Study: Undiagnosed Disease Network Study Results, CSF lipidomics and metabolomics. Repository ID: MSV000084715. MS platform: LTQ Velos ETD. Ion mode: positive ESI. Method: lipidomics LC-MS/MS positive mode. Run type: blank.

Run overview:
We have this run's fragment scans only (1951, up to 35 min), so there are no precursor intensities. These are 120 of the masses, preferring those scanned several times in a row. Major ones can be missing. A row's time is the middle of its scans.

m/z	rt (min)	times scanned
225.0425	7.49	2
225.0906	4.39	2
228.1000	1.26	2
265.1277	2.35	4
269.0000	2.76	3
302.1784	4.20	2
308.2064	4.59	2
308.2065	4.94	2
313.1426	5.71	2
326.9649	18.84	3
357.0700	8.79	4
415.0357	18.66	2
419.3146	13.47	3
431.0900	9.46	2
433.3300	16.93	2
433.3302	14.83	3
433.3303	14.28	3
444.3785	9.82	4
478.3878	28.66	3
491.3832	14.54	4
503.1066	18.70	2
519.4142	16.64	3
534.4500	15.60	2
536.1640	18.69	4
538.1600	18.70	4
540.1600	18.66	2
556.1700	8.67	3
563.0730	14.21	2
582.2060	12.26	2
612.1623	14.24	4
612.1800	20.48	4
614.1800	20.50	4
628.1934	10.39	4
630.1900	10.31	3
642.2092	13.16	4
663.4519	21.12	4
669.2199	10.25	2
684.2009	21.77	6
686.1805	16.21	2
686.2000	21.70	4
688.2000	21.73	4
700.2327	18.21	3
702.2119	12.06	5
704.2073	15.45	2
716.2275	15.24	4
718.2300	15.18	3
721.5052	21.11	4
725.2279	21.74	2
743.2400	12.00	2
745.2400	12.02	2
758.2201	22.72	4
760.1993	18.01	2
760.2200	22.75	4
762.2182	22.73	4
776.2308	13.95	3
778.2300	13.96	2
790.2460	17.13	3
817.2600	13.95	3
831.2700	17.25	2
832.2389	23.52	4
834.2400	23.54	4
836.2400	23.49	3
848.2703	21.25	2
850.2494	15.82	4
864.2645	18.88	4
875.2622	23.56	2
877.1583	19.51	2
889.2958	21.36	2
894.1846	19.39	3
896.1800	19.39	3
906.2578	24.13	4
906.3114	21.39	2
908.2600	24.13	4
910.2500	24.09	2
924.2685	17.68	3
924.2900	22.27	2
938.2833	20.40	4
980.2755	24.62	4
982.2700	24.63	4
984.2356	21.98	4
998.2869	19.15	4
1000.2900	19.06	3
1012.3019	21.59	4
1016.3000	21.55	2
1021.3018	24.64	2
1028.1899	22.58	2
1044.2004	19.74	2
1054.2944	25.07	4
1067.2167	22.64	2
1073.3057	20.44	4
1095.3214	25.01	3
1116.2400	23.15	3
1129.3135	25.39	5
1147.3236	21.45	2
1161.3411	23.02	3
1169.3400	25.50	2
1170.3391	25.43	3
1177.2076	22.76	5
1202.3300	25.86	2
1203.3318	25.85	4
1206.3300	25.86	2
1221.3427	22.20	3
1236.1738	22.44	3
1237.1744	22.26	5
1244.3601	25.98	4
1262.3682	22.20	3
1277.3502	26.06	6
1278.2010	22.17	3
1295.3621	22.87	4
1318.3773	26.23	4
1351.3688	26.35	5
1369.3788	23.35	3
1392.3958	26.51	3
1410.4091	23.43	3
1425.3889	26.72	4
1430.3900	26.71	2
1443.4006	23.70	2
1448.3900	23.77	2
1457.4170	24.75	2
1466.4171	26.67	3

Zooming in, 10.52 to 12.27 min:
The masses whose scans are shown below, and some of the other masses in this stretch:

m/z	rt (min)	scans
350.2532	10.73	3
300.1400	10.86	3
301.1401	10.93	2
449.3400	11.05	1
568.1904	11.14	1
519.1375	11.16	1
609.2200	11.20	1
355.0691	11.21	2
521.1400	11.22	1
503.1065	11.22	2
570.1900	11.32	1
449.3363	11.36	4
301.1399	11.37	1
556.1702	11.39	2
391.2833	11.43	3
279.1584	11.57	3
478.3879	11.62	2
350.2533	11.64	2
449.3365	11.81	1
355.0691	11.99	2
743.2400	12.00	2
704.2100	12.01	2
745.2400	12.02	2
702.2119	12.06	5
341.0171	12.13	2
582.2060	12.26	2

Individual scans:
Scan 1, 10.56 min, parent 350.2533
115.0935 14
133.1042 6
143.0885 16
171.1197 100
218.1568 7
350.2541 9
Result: Candidate ion formulas, none certain: C21H36NOS+, score 0.57. If right, neutral C21H35NOS, [M+H]+. Assuming C21H36NOS+: fragments: 218.1568 C11H24NOS+, 171.1197 C10H19S+, 143.0885 C8H15S+, 133.1042 C7H17S+. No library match.

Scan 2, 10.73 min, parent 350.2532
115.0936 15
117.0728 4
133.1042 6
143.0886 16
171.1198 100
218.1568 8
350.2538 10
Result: Candidate ion formulas, none certain: C21H36NOS+, score 0.52. If right, neutral C21H35NOS, [M+H]+. Assuming C21H36NOS+: assigned product ions: 218.1568 C11H24NOS+, 171.1198 C10H19S+, 143.0886 C8H15S+, 133.1042 C7H17S+, 117.0728 C6H13S+. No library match.

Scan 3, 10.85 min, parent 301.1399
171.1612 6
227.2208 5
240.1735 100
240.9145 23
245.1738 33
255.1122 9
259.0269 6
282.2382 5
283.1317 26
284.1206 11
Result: Composition C16H22NaO4+; not identified further. Another ion of the same compound would help confirm this.

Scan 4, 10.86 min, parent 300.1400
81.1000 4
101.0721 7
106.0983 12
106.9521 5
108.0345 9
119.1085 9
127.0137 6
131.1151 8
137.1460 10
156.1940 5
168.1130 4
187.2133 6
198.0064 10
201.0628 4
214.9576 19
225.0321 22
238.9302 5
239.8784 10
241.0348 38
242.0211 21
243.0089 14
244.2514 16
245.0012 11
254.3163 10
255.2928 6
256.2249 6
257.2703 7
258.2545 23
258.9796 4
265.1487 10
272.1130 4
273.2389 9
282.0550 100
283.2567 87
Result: Fragments with one fitting formula: 106.0983 C3H12N3O+, 101.0721 C4H9N2O+. Formula: undetermined. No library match.

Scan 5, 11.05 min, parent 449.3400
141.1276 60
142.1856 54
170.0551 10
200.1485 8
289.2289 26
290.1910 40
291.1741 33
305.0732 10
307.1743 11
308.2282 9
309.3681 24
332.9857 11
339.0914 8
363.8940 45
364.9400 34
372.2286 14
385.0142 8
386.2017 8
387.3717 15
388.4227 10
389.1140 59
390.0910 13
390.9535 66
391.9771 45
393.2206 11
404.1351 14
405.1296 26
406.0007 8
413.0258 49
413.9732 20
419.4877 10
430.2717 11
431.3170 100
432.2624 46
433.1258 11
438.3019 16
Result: Ion formula probably C26H45N2O4+. This scan alone may not settle the call. Much of the strong signal is not assigned to this ion.

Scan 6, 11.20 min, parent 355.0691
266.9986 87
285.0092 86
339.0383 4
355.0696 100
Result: Likely siloxane background ion.

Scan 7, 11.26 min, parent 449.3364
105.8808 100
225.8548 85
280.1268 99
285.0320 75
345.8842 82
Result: Ion formula probably C26H45N2O4+. This scan alone may not settle the call.

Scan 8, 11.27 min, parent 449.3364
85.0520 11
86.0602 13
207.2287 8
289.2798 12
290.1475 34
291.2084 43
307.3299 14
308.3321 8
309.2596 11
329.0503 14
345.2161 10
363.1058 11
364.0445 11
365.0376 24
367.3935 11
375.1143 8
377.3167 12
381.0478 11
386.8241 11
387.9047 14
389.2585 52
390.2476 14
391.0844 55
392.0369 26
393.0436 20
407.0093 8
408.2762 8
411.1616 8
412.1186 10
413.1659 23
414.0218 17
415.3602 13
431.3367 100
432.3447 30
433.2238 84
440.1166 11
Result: Ion formula probably C26H45N2O4+. This scan alone may not settle the call. Much of the strong signal is not assigned to this ion.

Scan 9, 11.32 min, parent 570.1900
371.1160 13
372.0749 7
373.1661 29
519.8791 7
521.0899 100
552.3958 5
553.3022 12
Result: Ion formula probably C28H32N3O8S+. This scan alone may not settle the call. Much of the strong signal is not assigned to this ion.

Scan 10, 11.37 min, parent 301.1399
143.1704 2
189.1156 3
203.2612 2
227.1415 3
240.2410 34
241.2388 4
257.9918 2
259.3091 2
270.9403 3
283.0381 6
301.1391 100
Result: Ion formula probably C16H22NaO4+. Another ion of the same compound would help confirm this.

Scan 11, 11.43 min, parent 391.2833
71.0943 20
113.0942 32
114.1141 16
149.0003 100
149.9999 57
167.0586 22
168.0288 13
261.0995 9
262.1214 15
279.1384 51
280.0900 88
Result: Ion formula probably C24H39O4+. This scan alone may not settle the call. Much of the strong signal is not assigned to this ion.

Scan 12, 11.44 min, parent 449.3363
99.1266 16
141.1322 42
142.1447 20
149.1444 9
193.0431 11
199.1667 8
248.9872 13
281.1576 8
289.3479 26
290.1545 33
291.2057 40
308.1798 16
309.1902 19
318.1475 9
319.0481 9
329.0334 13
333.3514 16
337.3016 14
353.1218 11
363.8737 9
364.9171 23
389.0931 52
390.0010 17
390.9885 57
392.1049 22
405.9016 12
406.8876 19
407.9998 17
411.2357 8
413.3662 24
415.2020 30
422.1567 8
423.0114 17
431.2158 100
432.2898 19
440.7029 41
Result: Ion formula probably C26H45N2O4+. This scan alone may not settle the call. Much of the strong signal is not assigned to this ion.

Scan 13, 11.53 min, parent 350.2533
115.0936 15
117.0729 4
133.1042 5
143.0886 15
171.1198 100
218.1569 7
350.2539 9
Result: Candidate ion formulas, none certain: C21H36NOS+, score 0.56. If right, neutral C21H35NOS, [M+H]+. Assuming C21H36NOS+: fragment formulas: 218.1569 C11H24NOS+, 171.1198 C10H19S+, 143.0886 C8H15S+, 133.1042 C7H17S+, 117.0729 C6H13S+. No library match.

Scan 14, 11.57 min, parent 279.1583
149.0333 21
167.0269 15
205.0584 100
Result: Composition C16H23O4+; not identified further. This scan alone may not settle the call. Much of the strong signal is not assigned to this ion.

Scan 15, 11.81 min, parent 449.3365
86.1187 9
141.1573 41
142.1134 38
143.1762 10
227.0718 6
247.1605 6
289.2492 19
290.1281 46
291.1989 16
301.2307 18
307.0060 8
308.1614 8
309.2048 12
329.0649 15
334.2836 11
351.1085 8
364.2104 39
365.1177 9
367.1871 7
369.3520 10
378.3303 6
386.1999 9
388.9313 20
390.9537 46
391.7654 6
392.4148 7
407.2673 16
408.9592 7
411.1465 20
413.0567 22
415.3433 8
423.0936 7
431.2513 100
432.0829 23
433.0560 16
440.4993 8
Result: Ion formula probably C26H45N2O4+. This scan alone may not settle the call. Much of the strong signal is not assigned to this ion.

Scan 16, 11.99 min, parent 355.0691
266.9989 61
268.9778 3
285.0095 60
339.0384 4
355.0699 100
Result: Likely siloxane background ion.

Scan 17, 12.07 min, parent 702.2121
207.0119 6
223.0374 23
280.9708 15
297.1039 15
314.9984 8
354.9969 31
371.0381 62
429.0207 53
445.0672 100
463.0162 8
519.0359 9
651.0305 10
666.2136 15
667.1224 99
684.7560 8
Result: Likely siloxane background ion. This scan alone may not settle the call.

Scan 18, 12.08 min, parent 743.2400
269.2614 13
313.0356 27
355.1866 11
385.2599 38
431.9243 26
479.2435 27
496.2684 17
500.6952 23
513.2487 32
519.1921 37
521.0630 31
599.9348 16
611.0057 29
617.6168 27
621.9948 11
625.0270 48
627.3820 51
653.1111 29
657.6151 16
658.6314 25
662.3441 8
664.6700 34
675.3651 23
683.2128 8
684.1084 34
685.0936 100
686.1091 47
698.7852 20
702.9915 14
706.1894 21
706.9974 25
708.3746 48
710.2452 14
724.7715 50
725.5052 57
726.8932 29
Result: Ion formula probably C33H43O19+. Much of the strong signal is not assigned to this ion.

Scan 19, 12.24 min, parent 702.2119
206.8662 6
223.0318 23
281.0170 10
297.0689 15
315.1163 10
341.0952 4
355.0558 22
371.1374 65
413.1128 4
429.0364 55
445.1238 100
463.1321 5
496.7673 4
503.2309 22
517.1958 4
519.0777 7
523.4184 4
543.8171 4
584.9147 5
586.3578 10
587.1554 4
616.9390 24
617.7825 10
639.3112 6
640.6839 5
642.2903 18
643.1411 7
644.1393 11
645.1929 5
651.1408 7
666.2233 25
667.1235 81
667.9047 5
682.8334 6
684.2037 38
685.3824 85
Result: Likely siloxane background ion. This scan alone may not settle the call.

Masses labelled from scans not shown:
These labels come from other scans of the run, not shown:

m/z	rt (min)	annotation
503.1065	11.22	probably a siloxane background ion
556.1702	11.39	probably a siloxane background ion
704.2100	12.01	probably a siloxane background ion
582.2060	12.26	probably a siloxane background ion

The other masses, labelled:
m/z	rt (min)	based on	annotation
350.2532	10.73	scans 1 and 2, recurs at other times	unassigned (perhaps background, or a peak's tail)
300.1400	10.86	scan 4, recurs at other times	unassigned (perhaps background, or a peak's tail)
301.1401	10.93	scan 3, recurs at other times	probably C16H22NaO4+ (perhaps background, or a peak's tail)
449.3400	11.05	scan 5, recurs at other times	tentatively C26H45N2O4+ (the spectrum may be mixed) (perhaps background, or a peak's tail)
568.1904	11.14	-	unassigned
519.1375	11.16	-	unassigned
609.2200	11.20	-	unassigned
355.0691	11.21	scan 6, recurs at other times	probably a siloxane background ion (perhaps background, or a peak's tail)
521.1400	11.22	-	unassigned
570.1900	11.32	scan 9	tentatively C28H32N3O8S+ (the spectrum may be mixed)
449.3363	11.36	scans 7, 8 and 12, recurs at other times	tentatively C26H45N2O4+ (perhaps background, or a peak's tail)
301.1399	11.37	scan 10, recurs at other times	tentatively C16H22NaO4+ (perhaps background, or a peak's tail)
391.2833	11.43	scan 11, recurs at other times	tentatively C24H39O4+ (the spectrum may be mixed) (perhaps background, or a peak's tail)
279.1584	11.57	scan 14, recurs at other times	probably C16H23O4+ (the spectrum may be mixed) (perhaps background, or a peak's tail)
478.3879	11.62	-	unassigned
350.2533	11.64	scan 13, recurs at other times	unassigned (perhaps background, or a peak's tail)
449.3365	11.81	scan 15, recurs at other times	tentatively C26H45N2O4+ (the spectrum may be mixed) (perhaps background, or a peak's tail)
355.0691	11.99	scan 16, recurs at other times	probably a siloxane background ion (perhaps background, or a peak's tail)
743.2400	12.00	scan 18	tentatively C33H43O19+ (the spectrum may be mixed)
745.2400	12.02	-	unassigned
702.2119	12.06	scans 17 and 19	probably a siloxane background ion
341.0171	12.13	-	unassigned